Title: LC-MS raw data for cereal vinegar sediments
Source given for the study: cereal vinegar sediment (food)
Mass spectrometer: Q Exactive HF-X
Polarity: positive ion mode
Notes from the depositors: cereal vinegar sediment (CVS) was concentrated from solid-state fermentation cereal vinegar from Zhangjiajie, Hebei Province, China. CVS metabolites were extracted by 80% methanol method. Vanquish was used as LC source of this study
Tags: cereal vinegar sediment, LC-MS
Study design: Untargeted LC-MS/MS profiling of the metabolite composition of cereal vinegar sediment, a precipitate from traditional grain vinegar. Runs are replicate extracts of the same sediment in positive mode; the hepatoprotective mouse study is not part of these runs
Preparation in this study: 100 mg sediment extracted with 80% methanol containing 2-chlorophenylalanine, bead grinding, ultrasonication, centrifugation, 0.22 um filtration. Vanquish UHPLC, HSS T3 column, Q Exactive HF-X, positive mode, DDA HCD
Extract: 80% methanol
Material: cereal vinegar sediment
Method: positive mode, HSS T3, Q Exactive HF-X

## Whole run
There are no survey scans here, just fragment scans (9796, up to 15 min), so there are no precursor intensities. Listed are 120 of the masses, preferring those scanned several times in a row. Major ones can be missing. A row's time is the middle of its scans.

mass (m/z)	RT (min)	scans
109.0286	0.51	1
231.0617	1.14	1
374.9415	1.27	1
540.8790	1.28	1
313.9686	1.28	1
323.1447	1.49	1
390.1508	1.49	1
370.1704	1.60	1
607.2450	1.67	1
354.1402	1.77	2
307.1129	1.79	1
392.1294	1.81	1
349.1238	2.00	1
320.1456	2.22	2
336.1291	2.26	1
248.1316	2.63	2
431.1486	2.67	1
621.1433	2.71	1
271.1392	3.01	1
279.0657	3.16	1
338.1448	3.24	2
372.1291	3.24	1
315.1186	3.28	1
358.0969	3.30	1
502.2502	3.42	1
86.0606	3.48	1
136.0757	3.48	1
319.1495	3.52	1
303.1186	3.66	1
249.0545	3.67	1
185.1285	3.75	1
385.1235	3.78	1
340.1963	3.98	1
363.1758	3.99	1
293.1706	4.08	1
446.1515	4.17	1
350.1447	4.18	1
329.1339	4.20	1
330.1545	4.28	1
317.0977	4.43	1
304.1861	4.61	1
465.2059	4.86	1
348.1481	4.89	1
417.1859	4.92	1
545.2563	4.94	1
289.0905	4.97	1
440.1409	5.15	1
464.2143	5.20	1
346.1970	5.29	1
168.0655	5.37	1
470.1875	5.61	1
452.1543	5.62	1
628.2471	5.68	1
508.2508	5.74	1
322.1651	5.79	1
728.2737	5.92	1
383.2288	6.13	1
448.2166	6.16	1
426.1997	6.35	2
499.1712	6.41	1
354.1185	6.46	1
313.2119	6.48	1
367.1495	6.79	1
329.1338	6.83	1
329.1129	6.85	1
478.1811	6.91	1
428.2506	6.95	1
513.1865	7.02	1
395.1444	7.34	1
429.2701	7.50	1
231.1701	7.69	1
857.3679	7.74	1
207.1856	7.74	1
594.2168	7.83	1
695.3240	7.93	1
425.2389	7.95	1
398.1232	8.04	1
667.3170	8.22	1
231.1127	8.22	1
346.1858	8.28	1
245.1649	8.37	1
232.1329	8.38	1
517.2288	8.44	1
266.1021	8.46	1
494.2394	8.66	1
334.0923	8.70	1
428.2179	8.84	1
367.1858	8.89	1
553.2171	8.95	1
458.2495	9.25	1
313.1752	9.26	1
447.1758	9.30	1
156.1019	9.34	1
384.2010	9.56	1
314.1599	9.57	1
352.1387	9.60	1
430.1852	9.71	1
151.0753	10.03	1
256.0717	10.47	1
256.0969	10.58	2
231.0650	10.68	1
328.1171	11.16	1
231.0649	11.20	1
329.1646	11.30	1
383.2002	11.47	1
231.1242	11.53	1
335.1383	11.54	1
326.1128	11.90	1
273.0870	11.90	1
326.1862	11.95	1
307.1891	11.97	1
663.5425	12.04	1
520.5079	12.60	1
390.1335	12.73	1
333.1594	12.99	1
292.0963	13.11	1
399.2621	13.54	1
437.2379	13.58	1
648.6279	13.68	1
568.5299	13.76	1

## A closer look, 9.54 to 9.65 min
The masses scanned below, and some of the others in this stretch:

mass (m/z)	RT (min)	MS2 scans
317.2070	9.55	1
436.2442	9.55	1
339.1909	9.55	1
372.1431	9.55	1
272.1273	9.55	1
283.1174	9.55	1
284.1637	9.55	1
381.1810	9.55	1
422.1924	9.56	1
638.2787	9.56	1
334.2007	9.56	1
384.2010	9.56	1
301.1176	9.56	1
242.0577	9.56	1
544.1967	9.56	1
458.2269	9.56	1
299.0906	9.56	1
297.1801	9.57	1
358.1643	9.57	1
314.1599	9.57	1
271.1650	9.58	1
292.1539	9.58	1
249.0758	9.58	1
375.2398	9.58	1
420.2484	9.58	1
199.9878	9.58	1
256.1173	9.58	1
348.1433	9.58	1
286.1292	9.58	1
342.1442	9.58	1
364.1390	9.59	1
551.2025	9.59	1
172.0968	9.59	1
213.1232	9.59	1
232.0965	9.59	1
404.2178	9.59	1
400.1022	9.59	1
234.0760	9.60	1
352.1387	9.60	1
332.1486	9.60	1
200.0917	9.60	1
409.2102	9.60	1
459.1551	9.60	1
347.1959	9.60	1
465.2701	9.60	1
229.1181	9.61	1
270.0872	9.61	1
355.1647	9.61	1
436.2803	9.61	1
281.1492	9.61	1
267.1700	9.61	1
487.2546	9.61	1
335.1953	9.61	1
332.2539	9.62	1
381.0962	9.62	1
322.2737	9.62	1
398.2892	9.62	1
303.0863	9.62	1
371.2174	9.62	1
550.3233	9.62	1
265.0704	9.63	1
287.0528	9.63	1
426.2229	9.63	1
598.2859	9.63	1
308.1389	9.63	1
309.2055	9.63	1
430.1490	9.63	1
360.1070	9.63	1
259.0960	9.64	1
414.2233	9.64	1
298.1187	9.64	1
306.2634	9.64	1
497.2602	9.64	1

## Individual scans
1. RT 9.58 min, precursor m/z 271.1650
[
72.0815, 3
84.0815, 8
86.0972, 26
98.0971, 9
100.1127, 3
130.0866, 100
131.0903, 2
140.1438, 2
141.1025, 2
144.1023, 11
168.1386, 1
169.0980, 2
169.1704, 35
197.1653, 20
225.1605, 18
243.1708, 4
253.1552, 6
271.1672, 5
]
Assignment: Ion C13H23N2O4+, likely [M+H]+ of C13H22N2O4; structure open. Class: Carboxylic acids and derivatives.

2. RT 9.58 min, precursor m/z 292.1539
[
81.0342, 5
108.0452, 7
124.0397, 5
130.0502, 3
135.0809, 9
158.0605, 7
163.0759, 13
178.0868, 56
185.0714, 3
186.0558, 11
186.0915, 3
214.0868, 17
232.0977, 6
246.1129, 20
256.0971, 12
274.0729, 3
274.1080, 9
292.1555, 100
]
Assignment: Ion formula C16H22NO4+; adduct and structure open.

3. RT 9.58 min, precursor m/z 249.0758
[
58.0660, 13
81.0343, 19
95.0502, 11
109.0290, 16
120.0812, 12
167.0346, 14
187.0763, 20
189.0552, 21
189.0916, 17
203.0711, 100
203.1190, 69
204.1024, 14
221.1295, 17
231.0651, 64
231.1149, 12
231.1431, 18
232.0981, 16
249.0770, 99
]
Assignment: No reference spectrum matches. No formula scored well. Neutral losses: CH2O2 to 203.0711, C2H4O2 to 189.0552. Low-mass fragments fit 109.0290 C6H5O2+, 95.0502 C6H7O+, 81.0343 C5H5O+, 58.0660 C3H8N+.

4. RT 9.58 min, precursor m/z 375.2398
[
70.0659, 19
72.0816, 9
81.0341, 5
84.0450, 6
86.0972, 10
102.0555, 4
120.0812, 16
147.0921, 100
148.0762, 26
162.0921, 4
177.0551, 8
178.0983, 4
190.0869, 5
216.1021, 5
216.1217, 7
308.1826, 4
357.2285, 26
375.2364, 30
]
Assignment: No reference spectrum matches. Formula candidates: C20H31N4O3+, score 0.43. Low-mass fragments fit 147.0921 C9H11N2+, 120.0812 C8H10N+, 86.0972 C5H12N+, 72.0816 C4H10N+, 70.0659 C4H8N+. Possible markers: 120.0812 (phenylalanine immonium), 70.0659 (proline immonium).

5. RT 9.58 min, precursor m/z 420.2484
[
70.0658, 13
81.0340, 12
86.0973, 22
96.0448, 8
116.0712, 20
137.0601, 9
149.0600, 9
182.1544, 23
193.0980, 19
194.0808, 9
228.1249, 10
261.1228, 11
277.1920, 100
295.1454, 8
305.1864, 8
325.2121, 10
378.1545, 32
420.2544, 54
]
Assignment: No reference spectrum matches. No formula scored well. Low-mass fragments fit 116.0712 C5H10NO2+, 96.0448 C5H6NO+, 86.0973 C5H12N+, 81.0340 C5H5O+, 70.0658 C4H8N+. Possible markers: 86.0973 (leucine or isoleucine immonium).

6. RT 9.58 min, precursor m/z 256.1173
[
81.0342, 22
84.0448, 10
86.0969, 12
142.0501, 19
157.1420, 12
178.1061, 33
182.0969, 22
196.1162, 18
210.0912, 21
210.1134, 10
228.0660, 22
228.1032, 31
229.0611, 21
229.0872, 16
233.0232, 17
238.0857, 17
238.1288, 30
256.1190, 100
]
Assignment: Best ion formula, uncertain: C12H18NO5+. This ion alone may not settle the call.

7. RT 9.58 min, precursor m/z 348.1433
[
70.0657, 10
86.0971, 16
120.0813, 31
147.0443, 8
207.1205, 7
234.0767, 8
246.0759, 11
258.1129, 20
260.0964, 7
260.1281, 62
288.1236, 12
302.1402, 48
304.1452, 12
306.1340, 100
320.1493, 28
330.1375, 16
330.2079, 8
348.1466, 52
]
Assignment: Peaks explained: 306.1340 C16H20NO5+, 302.1402 C17H20NO4+, 288.1236 C16H18NO4+, 258.1129 C15H16NO3+, 120.0813 C8H10N+, 86.0971 C5H12N+. Ion C18H22NO6+, likely [M+H]+ of C18H21NO6; structure open.

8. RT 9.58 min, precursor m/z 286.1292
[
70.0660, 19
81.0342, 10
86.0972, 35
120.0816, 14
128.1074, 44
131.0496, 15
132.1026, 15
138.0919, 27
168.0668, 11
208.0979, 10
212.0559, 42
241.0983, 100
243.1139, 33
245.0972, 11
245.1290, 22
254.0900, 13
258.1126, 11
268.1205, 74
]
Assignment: Best ion formula, uncertain: C13H20NO6+. The call may need more than this one scan.

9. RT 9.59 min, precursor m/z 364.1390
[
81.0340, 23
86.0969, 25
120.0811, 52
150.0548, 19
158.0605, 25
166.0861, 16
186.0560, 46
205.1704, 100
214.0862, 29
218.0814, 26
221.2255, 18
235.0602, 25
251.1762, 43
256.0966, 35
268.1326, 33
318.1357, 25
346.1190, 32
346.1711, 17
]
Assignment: Ion C18H22NO7+, likely [M+H]+ of C18H21NO7; structure open.

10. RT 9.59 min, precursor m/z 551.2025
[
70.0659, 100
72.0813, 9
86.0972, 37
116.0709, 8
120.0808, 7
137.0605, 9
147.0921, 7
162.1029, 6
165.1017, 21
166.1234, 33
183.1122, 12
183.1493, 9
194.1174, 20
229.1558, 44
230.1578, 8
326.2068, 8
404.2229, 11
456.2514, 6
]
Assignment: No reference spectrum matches. No formula scored well. Low-mass fragments fit 166.1234 C10H16NO+, 137.0605 C8H9O2+, 86.0972 C5H12N+, 72.0813 C4H10N+, 70.0659 C4H8N+. Possible markers: 86.0972 (leucine or isoleucine immonium), 70.0659 (proline immonium).

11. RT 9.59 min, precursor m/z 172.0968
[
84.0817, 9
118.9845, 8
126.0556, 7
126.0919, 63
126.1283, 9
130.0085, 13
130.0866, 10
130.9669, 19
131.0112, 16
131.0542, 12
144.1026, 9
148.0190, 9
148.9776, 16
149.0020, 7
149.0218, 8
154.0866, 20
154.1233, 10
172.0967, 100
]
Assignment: Ion C8H14NO3+, likely [M+H]+ of C8H13NO3; structure open.

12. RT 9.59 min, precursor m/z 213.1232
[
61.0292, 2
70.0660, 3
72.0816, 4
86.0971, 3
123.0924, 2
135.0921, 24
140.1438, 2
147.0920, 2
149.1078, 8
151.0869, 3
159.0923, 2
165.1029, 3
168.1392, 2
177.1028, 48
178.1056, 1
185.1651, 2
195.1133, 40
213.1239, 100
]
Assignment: Ion formula C10H17N2O3+; adduct and structure open. Class: Diazines.

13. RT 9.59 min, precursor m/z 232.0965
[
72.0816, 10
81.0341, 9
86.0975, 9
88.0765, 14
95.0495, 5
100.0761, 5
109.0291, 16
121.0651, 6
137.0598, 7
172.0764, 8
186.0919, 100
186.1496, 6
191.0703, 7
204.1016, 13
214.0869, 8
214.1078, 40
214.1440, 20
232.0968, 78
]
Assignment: Ion formula C13H14NO3+; adduct and structure open.

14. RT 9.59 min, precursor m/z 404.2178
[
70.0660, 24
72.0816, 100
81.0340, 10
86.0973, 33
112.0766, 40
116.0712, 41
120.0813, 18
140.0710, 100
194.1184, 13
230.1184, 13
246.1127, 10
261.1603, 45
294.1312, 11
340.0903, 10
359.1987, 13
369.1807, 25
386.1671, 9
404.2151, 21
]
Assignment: Ion C21H30N3O5+, likely [M+H]+ of C21H29N3O5; structure open.

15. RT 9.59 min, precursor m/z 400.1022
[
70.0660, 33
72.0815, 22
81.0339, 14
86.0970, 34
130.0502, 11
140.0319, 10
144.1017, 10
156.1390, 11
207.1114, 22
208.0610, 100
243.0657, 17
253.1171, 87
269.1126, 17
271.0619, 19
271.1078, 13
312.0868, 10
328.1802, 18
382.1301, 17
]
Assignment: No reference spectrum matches. No formula scored well. Neutral losses: C5H7NO3 to 271.0619. Low-mass fragments fit 156.1390 C9H18NO+, 86.0970 C5H12N+, 81.0339 C5H5O+, 72.0815 C4H10N+, 70.0660 C4H8N+. Possible markers: 86.0970 (leucine or isoleucine immonium), 70.0660 (proline immonium).

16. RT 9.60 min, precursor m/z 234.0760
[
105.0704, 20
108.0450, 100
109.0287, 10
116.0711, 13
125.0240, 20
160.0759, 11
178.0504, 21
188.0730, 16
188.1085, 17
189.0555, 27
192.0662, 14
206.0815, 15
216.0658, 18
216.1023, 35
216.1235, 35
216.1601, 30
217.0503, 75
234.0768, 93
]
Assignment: Assigned ions: 217.0503 C12H9O4+, 189.0555 C11H9O3+, 178.0504 C9H8NO3+, 108.0450 C6H6NO+. Ion formula C12H12NO4+; adduct and structure open.

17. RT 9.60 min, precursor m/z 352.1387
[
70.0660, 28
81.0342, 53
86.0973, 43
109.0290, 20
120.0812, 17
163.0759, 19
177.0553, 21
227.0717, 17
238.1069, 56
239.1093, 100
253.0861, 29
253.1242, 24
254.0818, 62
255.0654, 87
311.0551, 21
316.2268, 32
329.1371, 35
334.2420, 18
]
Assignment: Best ion formula, uncertain: C17H22NO7+.

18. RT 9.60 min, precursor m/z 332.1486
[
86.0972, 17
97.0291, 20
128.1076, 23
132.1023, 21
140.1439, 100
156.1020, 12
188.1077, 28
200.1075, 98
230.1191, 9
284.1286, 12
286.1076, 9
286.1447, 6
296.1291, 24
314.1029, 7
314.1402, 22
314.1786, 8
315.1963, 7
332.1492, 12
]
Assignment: Ion formula C18H22NO5+; adduct and structure open.

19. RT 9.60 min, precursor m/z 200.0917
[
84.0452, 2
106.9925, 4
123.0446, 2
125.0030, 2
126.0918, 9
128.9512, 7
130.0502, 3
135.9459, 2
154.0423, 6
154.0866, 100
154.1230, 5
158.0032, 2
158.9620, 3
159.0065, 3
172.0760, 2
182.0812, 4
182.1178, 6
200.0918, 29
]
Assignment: Fragments: 154.0866 C8H12NO2+, 126.0918 C7H12NO+. Ion formula C9H14NO4+; adduct and structure open. Class: Carboxylic acids and derivatives.

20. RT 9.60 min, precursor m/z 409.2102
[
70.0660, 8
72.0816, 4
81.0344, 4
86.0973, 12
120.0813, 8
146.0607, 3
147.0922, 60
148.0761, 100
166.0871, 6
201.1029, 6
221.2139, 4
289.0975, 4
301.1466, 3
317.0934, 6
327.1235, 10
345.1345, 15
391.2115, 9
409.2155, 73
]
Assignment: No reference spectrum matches. No formula scored well. Low-mass fragments fit 147.0922 C9H11N2+, 120.0813 C8H10N+, 86.0973 C5H12N+, 70.0660 C4H8N+.

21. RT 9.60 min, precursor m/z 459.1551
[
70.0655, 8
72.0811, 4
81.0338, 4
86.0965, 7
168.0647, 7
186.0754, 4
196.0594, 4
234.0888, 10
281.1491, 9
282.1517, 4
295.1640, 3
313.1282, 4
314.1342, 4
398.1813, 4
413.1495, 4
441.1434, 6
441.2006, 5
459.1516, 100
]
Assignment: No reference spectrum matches. No formula scored well. Low-mass fragments fit 86.0965 C5H12N+, 81.0338 C5H5O+, 72.0811 C4H10N+, 70.0655 C4H8N+. Possible markers: 86.0965 (leucine or isoleucine immonium), 70.0655 (proline immonium).

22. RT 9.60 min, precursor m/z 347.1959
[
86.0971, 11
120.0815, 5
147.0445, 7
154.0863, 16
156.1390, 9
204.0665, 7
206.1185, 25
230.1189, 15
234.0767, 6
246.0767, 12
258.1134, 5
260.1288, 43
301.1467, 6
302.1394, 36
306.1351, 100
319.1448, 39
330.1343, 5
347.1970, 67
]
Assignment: Reads as metal adduct ion.

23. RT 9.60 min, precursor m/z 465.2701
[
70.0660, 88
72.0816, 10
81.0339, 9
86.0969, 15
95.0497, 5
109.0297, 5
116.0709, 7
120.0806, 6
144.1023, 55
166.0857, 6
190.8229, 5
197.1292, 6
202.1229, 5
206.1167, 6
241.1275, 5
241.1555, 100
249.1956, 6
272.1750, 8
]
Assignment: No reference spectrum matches. Formula candidates: C23H37N4O6+, score 0.14. Low-mass fragments fit 144.1023 C7H14NO2+, 86.0969 C5H12N+, 81.0339 C5H5O+, 72.0816 C4H10N+, 70.0660 C4H8N+. Possible markers: 70.0660 (proline immonium).

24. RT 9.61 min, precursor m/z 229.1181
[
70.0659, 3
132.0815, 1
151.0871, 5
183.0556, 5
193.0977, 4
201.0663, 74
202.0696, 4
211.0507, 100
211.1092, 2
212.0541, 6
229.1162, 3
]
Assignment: Ion formula C10H17N2O4+; adduct and structure open. A better scan would help confirm this.

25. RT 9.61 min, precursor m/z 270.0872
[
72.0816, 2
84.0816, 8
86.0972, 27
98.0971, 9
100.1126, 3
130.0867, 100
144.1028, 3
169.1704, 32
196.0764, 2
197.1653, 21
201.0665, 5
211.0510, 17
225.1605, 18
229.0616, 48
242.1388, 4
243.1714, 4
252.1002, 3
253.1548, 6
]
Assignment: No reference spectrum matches. No formula scored well. Low-mass fragments fit 130.0867 C6H12NO2+, 86.0972 C5H12N+, 84.0816 C5H10N+. Possible markers: 86.0972 (leucine or isoleucine immonium).

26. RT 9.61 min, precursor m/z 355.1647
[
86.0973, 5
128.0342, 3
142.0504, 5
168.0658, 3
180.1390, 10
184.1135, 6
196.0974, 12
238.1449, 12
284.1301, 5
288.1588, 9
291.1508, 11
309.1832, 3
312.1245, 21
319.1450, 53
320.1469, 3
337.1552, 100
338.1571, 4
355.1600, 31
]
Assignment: Ion C20H23N2O4+, likely [M+H]+ of C20H22N2O4; structure open.

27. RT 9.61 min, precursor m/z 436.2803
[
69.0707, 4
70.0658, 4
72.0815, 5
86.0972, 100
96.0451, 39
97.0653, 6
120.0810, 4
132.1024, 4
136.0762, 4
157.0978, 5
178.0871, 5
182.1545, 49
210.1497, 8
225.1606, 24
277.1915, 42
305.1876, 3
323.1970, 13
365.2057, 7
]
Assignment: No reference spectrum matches. Formula candidates: C23H38N3O5+, score 0.67. If right, neutral C23H37N3O5, [M+H]+. Low-mass fragments fit 97.0653 C6H9O+, 96.0451 C5H6NO+, 86.0972 C5H12N+. Possible markers: 86.0972 (leucine or isoleucine immonium).

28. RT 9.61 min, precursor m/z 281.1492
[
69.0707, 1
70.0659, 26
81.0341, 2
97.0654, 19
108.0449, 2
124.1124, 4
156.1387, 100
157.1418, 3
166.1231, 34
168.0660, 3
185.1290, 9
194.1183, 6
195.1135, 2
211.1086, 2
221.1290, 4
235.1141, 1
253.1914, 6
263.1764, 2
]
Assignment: Fragment formulas: 194.1183 C11H16NO2+, 185.1290 C9H17N2O2+, 166.1231 C10H16NO+, 156.1387 C9H18NO+, 97.0654 C6H9O+, 70.0659 C4H8N+. Best ion formula, uncertain: C14H21N2O4+.

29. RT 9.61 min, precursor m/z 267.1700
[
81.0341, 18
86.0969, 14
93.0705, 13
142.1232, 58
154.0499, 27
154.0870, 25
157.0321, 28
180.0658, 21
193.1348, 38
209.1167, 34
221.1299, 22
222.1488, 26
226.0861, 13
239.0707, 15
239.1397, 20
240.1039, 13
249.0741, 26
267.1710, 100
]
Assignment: Best ion formula, uncertain: C14H23N2O3+.

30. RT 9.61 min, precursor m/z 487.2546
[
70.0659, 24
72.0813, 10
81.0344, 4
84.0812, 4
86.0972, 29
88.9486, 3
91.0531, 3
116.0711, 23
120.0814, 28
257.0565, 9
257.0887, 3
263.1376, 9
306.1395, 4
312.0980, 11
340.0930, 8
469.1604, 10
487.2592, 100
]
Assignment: Ion C25H35N4O6+, likely [M+H]+ of C25H34N4O6; structure open.

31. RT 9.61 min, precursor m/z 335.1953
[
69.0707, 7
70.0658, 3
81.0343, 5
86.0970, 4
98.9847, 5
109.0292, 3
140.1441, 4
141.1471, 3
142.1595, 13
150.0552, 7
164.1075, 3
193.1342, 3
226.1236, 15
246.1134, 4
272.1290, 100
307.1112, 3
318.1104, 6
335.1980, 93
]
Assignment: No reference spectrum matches. Formula candidates: C18H27N2O4+, score 0.14. Low-mass fragments fit 142.1595 C9H20N+, 81.0343 C5H5O+, 69.0707 C5H9+.

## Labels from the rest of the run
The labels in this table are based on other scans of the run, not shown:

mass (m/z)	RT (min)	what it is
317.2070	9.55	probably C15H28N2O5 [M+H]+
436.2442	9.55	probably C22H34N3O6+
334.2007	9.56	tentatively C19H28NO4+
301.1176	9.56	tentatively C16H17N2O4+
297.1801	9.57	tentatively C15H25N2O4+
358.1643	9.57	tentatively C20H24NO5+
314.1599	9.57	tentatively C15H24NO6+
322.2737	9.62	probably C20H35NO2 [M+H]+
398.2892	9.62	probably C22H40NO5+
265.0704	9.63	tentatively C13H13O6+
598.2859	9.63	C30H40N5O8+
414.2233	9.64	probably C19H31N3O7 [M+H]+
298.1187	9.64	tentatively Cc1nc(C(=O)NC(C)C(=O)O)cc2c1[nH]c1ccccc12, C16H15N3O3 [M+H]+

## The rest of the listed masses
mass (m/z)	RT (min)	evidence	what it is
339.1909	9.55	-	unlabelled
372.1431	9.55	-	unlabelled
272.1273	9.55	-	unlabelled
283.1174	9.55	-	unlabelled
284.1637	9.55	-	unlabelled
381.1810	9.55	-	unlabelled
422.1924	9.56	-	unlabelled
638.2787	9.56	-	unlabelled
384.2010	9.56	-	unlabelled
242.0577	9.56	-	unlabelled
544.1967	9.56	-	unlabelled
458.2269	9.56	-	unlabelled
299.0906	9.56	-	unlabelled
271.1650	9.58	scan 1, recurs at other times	probably C13H22N2O4 [M+H]+ (perhaps background, or a peak's tail)
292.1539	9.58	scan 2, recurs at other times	C16H22NO4+ (perhaps background, or a peak's tail)
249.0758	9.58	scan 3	unlabelled
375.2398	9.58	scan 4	unlabelled
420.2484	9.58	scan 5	unlabelled
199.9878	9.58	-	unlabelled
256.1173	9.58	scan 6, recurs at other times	tentatively C12H18NO5+ (perhaps background, or a peak's tail)
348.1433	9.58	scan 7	probably C18H21NO6 [M+H]+
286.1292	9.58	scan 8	tentatively C13H20NO6+
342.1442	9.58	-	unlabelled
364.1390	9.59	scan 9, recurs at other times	probably C18H21NO7 [M+H]+ (perhaps background, or a peak's tail)
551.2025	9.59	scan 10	unlabelled
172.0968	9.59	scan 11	probably C8H13NO3 [M+H]+
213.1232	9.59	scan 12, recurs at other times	C10H17N2O3+ (perhaps background, or a peak's tail)
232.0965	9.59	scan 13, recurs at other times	C13H14NO3+ (perhaps background, or a peak's tail)
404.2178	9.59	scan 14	probably C21H29N3O5 [M+H]+
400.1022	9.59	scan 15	unlabelled
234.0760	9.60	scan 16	C12H12NO4+
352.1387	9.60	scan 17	tentatively C17H22NO7+
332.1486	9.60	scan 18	C18H22NO5+
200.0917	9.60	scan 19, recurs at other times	C9H14NO4+ (perhaps background, or a peak's tail)
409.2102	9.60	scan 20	unlabelled
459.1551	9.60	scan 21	unlabelled
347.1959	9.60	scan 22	probably a metal adduct ion
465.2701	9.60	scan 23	unlabelled
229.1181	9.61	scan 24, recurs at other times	probably C10H17N2O4+ (perhaps background, or a peak's tail)
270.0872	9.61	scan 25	unlabelled
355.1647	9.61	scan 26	probably C20H22N2O4 [M+H]+
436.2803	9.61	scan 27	unlabelled
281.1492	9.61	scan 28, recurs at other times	tentatively C14H21N2O4+ (perhaps background, or a peak's tail)
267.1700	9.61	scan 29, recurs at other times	tentatively C14H23N2O3+ (perhaps background, or a peak's tail)
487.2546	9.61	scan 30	probably C25H34N4O6 [M+H]+
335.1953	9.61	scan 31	unlabelled
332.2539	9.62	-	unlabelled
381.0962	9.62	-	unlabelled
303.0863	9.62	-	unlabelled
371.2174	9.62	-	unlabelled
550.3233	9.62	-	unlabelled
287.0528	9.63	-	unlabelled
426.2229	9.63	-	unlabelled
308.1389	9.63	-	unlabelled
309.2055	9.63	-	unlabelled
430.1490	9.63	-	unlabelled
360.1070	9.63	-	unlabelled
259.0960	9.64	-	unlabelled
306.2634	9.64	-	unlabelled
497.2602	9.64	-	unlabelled